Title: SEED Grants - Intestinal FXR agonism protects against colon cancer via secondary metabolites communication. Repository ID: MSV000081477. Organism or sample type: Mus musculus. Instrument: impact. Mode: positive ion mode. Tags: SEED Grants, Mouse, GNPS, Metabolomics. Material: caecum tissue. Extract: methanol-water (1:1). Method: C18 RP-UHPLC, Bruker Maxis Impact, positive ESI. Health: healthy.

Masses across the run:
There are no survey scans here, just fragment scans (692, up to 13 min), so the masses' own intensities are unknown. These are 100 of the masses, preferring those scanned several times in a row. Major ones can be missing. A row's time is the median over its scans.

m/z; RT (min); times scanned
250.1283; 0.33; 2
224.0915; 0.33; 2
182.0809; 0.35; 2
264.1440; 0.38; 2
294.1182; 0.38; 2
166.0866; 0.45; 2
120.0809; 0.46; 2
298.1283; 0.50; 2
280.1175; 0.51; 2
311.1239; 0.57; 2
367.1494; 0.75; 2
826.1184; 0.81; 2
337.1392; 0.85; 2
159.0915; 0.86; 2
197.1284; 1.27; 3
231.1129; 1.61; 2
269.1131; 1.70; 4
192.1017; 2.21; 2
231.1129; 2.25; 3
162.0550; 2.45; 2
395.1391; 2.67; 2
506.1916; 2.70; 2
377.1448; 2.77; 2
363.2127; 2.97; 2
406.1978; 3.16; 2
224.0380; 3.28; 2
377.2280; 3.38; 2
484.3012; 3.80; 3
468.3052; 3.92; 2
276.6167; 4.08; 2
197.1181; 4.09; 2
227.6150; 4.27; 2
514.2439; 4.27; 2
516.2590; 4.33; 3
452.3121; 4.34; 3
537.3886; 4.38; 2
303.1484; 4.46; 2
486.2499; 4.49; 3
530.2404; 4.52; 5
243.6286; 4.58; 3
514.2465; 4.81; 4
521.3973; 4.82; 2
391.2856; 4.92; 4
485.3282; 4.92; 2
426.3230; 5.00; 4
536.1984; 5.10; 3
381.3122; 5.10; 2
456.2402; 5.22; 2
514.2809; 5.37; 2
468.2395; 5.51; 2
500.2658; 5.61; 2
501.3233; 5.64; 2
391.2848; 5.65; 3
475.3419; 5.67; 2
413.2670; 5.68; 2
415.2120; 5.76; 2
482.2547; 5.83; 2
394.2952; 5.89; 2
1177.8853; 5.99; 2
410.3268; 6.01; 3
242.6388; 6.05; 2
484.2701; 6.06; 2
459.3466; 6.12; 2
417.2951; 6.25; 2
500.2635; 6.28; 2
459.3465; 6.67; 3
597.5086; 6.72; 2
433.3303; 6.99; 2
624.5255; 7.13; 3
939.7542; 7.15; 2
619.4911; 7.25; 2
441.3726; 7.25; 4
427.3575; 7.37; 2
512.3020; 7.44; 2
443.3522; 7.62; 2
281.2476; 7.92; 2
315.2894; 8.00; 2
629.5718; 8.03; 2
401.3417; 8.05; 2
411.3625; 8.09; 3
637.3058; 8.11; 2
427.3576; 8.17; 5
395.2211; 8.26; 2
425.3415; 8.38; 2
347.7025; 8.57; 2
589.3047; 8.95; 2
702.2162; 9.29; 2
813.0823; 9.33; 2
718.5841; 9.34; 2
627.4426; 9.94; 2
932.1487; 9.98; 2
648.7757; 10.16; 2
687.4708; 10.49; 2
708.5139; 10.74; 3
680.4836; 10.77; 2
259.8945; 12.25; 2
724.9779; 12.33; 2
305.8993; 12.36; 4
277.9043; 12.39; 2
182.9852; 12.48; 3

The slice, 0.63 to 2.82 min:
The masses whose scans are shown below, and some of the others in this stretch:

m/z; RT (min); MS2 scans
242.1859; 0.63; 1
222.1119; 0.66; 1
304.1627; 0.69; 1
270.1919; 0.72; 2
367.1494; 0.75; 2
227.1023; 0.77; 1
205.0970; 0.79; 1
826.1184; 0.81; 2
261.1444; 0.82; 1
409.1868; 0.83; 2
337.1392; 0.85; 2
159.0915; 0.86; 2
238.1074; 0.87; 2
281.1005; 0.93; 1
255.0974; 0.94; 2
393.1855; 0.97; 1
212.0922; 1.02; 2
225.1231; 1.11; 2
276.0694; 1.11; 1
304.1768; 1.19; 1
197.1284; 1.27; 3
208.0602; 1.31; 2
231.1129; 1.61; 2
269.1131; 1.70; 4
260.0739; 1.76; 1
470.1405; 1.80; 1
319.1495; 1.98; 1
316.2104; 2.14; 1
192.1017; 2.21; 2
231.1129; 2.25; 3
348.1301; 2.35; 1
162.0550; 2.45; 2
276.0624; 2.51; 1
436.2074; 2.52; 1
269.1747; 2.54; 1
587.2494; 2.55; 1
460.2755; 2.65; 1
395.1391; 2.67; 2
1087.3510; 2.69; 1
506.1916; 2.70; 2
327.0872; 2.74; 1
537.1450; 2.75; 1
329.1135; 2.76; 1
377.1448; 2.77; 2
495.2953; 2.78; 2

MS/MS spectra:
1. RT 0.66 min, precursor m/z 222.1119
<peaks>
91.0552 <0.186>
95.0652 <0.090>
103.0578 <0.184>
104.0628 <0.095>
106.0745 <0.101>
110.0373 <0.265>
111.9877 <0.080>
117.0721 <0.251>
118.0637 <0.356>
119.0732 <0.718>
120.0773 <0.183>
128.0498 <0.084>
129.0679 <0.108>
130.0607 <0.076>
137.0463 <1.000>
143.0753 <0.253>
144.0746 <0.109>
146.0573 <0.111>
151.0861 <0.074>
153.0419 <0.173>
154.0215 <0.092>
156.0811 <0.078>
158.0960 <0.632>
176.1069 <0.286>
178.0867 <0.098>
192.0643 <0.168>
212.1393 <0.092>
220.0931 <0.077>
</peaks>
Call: C12H16NO3+; most likely C12H15NO3 as [M+H]+. No structure assigned.
Peak formulas, by exact mass: 91.0552 = C7H7+ loss of C5H9NO3; 119.0732 = C8H9N+•; 128.0498 = C9H6N+; 137.0463 = C7H7NO2+•; 153.0419 = C7H7NO3+•; 156.0811 = C11H10N+; 158.0960 = C11H12N+ loss of CH2O2 + H2O; 176.1069 = C11H14NO+ loss of CH2O2; 178.0867 = C10H12NO2+ loss of C2H4O

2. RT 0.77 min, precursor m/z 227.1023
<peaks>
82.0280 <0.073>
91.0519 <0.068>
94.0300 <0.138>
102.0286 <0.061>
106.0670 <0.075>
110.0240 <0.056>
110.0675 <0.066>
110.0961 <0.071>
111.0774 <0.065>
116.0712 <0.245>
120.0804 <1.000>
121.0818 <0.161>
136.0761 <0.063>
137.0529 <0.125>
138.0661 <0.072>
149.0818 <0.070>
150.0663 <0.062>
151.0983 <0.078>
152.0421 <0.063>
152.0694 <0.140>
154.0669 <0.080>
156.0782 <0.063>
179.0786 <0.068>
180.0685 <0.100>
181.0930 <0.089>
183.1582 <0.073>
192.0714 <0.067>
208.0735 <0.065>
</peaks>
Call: Ion formula C10H15N2O4+; adduct and structure open.
Possible structures (probability): 0.07 Porphobilinogen, NCc1[nH]cc(CCC(=O)O)c1CC(=O)O as [M+H]+; 0.03 2-(carboxyamino)-3-phenylpropanoic acid, O=C(O)NC(Cc1ccccc1)C(=O)O as [M+NH4]+; 0.90 none of these
Peak formulas, by exact mass: 82.0280 = C4H4NO+ loss of C6H11NO3; 110.0240 = C5H4NO2+ loss of C5H11NO2; 110.0961 = C7H12N+ loss of C3H3NO4; 116.0712 = C5H10NO2+ loss of C5H5NO2; 120.0804 = C8H10N+ loss of C2H5NO4; 136.0761 = C8H10NO+ loss of C2H5NO3

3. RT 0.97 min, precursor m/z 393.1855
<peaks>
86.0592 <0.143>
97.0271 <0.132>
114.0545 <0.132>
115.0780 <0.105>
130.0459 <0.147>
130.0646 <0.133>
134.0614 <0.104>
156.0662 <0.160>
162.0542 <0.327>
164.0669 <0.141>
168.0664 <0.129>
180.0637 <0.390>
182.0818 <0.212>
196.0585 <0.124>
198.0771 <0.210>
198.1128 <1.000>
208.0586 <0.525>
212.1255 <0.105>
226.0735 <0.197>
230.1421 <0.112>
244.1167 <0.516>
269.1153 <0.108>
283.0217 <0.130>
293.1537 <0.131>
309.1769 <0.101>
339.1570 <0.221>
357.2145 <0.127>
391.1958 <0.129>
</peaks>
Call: By mass alone: 168.0664 C8H10NO3+, 156.0662 C7H10NO3+, 130.0646 C9H8N+, 114.0545 C5H8NO2+, 86.0592 C4H8NO+.

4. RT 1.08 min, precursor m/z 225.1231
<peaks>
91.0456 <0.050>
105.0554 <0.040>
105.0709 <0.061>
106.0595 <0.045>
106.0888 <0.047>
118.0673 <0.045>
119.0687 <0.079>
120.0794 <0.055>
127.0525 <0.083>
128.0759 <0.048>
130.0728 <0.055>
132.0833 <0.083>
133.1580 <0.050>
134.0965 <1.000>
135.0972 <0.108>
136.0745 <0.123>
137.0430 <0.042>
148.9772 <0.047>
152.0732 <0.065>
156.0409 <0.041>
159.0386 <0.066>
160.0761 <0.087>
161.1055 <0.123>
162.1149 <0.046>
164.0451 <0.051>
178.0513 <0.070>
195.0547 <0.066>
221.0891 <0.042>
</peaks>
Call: C11H17N2O3+; most likely C11H16N2O3 as [M+H]+. No structure assigned.
Peak formulas, by exact mass: 134.0965 = C9H12N+ loss of C2H5NO3; 160.0761 = C10H10NO+

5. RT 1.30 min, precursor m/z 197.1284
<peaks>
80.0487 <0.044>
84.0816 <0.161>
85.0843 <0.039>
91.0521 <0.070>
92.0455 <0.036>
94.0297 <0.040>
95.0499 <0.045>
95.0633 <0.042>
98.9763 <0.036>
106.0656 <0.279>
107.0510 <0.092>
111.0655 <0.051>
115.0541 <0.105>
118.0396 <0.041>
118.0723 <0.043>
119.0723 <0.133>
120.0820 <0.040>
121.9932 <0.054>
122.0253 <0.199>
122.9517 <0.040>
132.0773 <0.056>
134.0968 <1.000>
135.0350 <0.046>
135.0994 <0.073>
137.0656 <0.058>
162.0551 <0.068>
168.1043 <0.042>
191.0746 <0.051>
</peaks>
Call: Ion formula C10H17N2O2+; adduct and structure open. This scan alone may not settle the call.
Peak formulas, by exact mass: 80.0487 = C5H6N+ loss of C5H11NO2; 84.0816 = C5H10N+ loss of C5H7NO2; 95.0499 = C6H7O+ loss of C4H10N2O; 106.0656 = C7H8N+ loss of C3H9NO2; 115.0541 = C9H7+; 119.0723 = C8H9N+•; 134.0968 = C9H12N+ loss of CH5NO2

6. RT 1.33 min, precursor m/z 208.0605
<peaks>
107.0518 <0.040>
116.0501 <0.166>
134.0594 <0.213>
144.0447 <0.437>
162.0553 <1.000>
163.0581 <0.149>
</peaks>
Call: Level 3: related to the [M+H]+ ion of 2-oxo-1,2,3,4-tetrahydroquinoline-4-carboxylic acid, O=C1CC(C(=O)O)c2ccccc2N1, with +O (+15.9949 Da). Likely C10H9NO4, observed as [M+H]+. Probably an extra oxygen (hydroxylated or oxidized form); the site is not known. The link is tentative.
Peak formulas, by exact mass: 134.0594 = C8H8NO+ loss of C2H2O3; 144.0447 = C9H6NO+ loss of CH2O2 + H2O; 162.0553 = C9H8NO2+ loss of CH2O2

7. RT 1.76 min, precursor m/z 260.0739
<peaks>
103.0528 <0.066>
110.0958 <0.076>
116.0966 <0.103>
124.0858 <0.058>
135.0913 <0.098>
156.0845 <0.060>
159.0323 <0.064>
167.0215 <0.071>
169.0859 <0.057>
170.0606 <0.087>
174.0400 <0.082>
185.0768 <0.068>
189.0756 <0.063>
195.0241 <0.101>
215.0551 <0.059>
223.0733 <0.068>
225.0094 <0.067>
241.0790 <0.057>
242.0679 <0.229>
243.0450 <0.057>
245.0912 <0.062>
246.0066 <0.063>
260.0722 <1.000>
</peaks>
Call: Ion formula C14H14NO2S+; adduct and structure open. This scan alone may not settle the call.

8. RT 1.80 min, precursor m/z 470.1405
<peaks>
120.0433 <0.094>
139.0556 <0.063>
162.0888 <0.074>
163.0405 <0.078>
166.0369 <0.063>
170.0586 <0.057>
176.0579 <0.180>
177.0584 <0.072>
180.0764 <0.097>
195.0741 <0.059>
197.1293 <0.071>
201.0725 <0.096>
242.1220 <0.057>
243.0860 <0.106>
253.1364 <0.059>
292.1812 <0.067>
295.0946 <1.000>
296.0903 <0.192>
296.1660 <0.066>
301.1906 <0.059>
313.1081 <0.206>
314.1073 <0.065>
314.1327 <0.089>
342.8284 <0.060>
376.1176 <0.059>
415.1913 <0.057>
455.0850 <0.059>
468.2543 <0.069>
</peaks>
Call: C20H20N7O7+; most likely C20H19N7O7 as [M+H]+. No structure assigned.
Peak formulas, by exact mass: 176.0579 = C9H8N2O2+•; 180.0764 = C8H10N3O2+; 243.0860 = C11H15O6+; 295.0946 = C14H11N6O2+ loss of C6H9NO5

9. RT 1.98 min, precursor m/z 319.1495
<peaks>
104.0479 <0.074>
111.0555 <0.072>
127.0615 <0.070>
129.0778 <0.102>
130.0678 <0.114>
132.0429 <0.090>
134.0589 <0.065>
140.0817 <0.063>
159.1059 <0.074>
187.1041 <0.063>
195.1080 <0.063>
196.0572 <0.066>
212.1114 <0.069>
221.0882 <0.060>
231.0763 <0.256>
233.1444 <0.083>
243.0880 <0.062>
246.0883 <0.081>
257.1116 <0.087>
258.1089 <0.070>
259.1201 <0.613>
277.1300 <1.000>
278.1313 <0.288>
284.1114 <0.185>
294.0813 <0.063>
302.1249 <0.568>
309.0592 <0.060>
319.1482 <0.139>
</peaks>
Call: Best ion formula, uncertain: C14H19N6O3+.
Peak formulas, by exact mass: 111.0555 = C5H7N2O+; 127.0615 = C4H7N4O+ loss of C10H12N2O2; 129.0778 = C4H9N4O+ loss of C10H10N2O2; 140.0817 = C6H10N3O+ loss of C8H9N3O2; 231.0763 = C12H11N2O3+ loss of C2H8N4; 243.0880 = C12H11N4O2+ loss of C2H8N2O; 246.0883 = C12H12N3O3+ loss of C2H7N3; 259.1201 = C13H15N4O2+ loss of CH4N2O; 277.1300 = C13H17N4O3+ loss of CH2N2; 302.1249 = C14H16N5O3+ loss of NH3; 319.1482 = precursor

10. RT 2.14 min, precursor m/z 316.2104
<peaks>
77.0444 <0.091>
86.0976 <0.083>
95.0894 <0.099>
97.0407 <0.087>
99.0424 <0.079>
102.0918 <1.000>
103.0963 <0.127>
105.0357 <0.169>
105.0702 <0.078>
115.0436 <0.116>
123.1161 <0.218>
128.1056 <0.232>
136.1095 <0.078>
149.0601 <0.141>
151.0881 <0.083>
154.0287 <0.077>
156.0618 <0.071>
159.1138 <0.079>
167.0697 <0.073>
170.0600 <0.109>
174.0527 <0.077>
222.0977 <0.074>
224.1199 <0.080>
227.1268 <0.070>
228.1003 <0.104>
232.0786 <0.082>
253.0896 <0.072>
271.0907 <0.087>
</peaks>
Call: C16H30NO5+; most likely C16H29NO5 as [M+H]+. No structure assigned. This scan alone may not settle the call.
Possible structures for C16H29NO5 [M+H]+ (probability): 0.09 COC(=O)CCC(=O)OCCN1C(C)(C)CC(O)CC1(C)C; 0.03 CC1(C)CC(OC(=O)CCCC(=O)O)CC(C)(C)N1CCO (in silico); 0.88 none of these
Peak formulas, by exact mass: 102.0918 = C5H12NO+; 105.0702 = C8H9+; 123.1161 = C9H15+ loss of C7H15NO5; 149.0601 = C9H9O2+; 167.0697 = C9H11O3+; 227.1268 = C12H19O4+ loss of C4H11NO; 228.1003 = C11H16O5+•

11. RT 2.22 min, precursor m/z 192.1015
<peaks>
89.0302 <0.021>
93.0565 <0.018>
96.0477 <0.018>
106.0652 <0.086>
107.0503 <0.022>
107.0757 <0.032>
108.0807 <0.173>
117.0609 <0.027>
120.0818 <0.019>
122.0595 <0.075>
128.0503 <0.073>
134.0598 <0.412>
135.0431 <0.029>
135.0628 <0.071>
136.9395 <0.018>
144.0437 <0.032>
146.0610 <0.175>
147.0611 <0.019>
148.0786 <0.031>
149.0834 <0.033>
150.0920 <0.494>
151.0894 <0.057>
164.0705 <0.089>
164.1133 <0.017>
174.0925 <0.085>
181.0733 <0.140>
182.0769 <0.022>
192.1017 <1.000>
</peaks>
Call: Ion formula C11H14NO2+; adduct and structure open.
Peak formulas, by exact mass: 106.0652 = C7H8N+ loss of C4H6O2; 108.0807 = C7H10N+ loss of C4H4O2; 122.0595 = C7H8NO+ loss of C4H6O; 128.0503 = C9H6N+; 134.0598 = C8H8NO+ loss of C3H6O; 135.0431 = C8H7O2+ loss of C3H7N; 144.0437 = C9H6NO+; 146.0610 = C9H8NO+ loss of C2H6O; 150.0920 = C9H12NO+ loss of C2H2O; 164.0705 = C9H10NO2+ loss of C2H4; 192.1017 = precursor

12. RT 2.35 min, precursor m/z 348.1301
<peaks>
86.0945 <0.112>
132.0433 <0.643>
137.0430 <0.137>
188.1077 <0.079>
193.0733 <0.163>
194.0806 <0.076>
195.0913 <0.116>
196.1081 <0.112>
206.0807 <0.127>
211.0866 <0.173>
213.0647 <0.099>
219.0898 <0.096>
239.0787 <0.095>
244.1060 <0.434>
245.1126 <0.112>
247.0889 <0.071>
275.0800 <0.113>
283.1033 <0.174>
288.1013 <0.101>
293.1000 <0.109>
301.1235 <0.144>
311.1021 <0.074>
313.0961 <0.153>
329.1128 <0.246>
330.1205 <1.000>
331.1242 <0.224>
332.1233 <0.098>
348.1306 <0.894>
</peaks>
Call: Mass differences fit H2O to 330.1205.

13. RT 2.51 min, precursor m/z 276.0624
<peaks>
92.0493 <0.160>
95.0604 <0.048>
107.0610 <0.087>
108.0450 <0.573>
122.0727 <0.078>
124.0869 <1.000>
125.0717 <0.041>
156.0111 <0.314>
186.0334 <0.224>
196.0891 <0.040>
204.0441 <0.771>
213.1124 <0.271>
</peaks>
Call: Best ion formula, uncertain: C12H10N3O5+. This scan alone may not settle the call.

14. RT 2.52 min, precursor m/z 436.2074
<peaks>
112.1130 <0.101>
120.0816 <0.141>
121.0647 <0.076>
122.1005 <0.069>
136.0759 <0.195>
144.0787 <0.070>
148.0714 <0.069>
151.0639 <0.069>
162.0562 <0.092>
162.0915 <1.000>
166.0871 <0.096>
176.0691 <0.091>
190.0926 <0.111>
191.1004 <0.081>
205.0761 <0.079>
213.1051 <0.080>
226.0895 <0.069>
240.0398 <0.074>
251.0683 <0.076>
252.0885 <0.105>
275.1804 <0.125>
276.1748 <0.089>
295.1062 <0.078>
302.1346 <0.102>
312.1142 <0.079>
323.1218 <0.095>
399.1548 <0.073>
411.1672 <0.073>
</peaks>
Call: By mass alone: 166.0871 C9H12NO2+, 136.0759 C8H10NO+, 120.0816 C8H10N+, 112.1130 C7H14N+. Often a marker: 136.0759 (tyrosine immonium); isomers are possible.

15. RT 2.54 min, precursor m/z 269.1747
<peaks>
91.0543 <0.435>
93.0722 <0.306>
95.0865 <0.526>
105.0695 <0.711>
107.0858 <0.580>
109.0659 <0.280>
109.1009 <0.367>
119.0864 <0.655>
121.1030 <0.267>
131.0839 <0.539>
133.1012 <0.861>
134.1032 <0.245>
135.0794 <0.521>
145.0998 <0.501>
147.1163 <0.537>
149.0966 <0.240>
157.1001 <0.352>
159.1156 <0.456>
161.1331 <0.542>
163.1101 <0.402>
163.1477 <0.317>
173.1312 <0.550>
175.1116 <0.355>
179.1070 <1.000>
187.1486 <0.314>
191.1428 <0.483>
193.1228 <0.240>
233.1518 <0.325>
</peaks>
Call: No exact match. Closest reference: artemisinin, CC1CCC2C(C)C(=O)OC3OC4(C)CCC1C32OO4 ([M+H]+ 283.1540), shifted by -13.9793 (+H2 -O). Ion C15H25O4+, neutral C15H24O4. The scaffold is a hypothesis.
Peak formulas, by exact mass: 91.0543 = C7H7+ loss of C8H18O4; 95.0865 = C7H11+ loss of C8H14O4; 105.0695 = C8H9+ loss of C7H16O4; 107.0858 = C8H11+ loss of C7H14O4; 109.1009 = C8H13+ loss of C7H12O4; 119.0864 = C9H11+ loss of C6H14O4; 133.1012 = C10H13+ loss of C5H12O4; 147.1163 = C11H15+ loss of C4H10O4; 149.0966 = C10H13O+ loss of C5H12O3; 163.1477 = C12H19+ loss of C3H6O4; 175.1116 = C12H15O+; 179.1070 = C11H15O2+ loss of C4H10O2; 187.1486 = C14H19+; 191.1428 = C13H19O+ loss of C2H6O3; 193.1228 = C12H17O2+ loss of C3H8O2

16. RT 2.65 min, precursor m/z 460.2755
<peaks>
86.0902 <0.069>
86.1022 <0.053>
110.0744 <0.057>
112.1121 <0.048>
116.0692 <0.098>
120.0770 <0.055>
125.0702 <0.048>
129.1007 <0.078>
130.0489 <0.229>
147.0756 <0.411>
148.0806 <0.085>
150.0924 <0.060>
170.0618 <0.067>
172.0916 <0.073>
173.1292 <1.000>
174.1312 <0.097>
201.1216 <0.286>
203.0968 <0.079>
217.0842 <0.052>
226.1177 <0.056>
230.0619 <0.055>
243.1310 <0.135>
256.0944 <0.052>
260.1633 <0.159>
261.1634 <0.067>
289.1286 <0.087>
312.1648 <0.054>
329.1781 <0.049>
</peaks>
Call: Best ion formula, uncertain: C20H38N5O7+. This scan alone may not settle the call.
Peak formulas, by exact mass: 112.1121 = C7H14N+; 120.0770 = C3H10N3O2+; 125.0702 = C6H9N2O+; 147.0756 = C5H11N2O3+; 173.1292 = C8H17N2O2+; 226.1177 = C10H16N3O3+; 243.1310 = C6H19N4O6+; 289.1286 = C13H21O7+ loss of C7H17N5

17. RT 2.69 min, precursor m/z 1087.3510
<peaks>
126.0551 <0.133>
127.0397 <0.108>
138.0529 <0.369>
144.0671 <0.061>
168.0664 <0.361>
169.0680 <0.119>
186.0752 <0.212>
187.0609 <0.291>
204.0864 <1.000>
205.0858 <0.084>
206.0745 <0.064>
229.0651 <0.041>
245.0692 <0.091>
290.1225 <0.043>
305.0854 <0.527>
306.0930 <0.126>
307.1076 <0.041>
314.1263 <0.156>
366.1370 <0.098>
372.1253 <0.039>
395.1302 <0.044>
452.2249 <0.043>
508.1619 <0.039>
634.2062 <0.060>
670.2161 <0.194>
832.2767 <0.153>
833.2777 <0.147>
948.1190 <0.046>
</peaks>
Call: By mass alone: 168.0664 C8H10NO3+, 127.0397 C6H7O3+, 126.0551 C6H8NO2+.

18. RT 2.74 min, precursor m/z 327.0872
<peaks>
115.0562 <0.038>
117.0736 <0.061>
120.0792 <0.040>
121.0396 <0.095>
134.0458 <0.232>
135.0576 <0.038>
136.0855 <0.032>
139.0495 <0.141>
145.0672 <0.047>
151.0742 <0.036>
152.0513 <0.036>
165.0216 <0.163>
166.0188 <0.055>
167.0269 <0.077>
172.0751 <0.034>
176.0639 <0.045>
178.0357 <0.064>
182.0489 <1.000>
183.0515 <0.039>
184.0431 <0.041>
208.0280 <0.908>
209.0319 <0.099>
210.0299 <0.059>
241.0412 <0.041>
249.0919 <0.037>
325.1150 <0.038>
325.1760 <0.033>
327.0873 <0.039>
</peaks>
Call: C11H15N6O4S+; most likely C11H14N6O4S as [M+H]+. No structure assigned.
Possible structures for C11H14N6O4S [M+H]+ (probability): 0.50 CSc1nc(NC(=O)NC(C(=O)O)C(C)O)c2[nH]cnc2n1; 0.50 none of these
Peak formulas, by exact mass: 121.0396 = C6H5N2O+; 134.0458 = C5H4N5+ loss of C6H11NO4S; 139.0495 = C6H7N2O2+ loss of C5H8N4O2S; 145.0672 = C7H13OS+ loss of C4H2N6O3; 165.0216 = C5H9O4S+ loss of C6H6N6; 166.0188 = C5H4N5S+ loss of C6H11NO4; 167.0269 = C7H7N2OS+ loss of C4H8N4O3; 178.0357 = C6H4N5O2+ loss of C5H11NO2S; 184.0431 = C8H10NO2S+ loss of C3H5N5O2; 208.0280 = C7H6N5OS+ loss of C4H9NO3; 327.0873 = precursor

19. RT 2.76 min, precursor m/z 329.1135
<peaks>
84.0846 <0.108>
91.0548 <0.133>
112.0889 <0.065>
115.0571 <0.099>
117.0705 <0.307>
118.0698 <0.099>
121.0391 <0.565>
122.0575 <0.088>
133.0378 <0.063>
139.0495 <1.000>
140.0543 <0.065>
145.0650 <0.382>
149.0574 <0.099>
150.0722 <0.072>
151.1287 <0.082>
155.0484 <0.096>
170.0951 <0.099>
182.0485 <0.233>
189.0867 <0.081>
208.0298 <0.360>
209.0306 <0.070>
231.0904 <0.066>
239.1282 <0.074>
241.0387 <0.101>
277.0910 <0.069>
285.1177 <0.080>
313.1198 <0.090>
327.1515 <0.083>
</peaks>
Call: By mass alone: 139.0495 C6H7N2O2+, 117.0705 C9H9+, 91.0548 C7H7+.

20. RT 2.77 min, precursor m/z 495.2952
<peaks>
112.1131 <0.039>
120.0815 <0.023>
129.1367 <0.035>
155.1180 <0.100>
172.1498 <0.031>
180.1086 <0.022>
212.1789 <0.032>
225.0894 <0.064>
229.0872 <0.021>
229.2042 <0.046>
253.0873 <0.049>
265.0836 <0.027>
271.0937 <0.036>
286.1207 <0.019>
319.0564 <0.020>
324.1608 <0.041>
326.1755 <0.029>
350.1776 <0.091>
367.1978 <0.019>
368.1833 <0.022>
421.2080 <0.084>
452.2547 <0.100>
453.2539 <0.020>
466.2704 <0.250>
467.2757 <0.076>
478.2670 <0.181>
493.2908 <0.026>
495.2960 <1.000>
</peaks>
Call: C28H39N4O4+; most likely C28H38N4O4 as [M+H]+. No structure assigned.
Possible structures for C28H38N4O4 [M+H]+ (probability): 0.14 O=C1CC2NCCCNCCCCN(CCCN1)C(=O)CCc1ccc(O)c(c1)Oc1ccc2cc1 (in silico); 0.03 O=C1CC2NCCCNCCCCN(CCCN1)C(=O)C(Cc1ccc(O)cc1)c1cc2ccc1O (in silico); 0.83 none of these
Peak formulas, by exact mass: 120.0815 = C8H10N+; 155.1180 = C8H15N2O+; 225.0894 = C13H11N3O+•; 229.0872 = C14H13O3+; 253.0873 = C16H13O3+; 265.0836 = C15H11N3O2+•; 271.0937 = C14H13N3O3+•; 324.1608 = C20H22NO3+ loss of C8H17N3O; 326.1755 = C20H24NO3+ loss of C8H15N3O; 350.1776 = C25H22N2+•; 452.2547 = C26H34N3O4+ loss of C2H5N; 466.2704 = C27H36N3O4+ loss of CH3N

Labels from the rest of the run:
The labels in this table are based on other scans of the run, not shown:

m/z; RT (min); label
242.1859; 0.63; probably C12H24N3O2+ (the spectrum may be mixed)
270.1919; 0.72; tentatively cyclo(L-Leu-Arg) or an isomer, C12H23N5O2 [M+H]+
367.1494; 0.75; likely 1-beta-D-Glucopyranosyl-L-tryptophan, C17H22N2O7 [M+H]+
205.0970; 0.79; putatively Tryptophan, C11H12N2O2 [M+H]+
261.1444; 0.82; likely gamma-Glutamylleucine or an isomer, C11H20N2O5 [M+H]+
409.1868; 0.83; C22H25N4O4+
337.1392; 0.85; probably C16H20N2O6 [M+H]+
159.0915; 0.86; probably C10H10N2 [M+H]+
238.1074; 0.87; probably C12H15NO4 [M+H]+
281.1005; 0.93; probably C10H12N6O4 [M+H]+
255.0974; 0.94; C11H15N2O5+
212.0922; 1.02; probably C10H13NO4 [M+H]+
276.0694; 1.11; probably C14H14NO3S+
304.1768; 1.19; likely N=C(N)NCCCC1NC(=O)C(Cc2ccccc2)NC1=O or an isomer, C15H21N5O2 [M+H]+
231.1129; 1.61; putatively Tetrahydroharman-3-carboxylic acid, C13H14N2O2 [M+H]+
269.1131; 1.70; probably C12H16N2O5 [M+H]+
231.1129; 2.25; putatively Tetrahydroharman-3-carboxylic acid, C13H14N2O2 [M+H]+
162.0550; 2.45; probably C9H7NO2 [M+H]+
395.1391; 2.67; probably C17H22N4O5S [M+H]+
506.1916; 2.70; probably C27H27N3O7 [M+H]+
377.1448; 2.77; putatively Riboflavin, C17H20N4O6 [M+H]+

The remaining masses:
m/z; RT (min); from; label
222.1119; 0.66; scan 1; probably C12H15NO3 [M+H]+
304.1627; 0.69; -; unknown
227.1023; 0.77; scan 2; C10H15N2O4+
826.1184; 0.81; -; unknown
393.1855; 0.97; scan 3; unknown
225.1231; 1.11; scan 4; probably C11H16N2O3 [M+H]+
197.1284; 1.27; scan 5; probably C10H17N2O2+
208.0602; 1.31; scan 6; probably C10H9NO4 [M+H]+
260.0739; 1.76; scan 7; probably C14H14NO2S+
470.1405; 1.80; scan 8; probably C20H19N7O7 [M+H]+
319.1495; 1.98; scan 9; tentatively C14H19N6O3+
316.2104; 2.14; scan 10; probably C16H29NO5 [M+H]+
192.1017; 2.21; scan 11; C11H14NO2+
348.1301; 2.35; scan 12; unknown
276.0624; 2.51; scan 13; tentatively C12H10N3O5+
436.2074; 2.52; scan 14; unknown
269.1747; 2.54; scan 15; probably C15H24O4 [M+H]+
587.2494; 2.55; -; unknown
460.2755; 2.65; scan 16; tentatively C20H38N5O7+
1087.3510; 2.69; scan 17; unknown
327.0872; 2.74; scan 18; probably C11H14N6O4S [M+H]+
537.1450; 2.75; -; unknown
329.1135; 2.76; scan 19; unknown
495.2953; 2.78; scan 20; probably C28H38N4O4 [M+H]+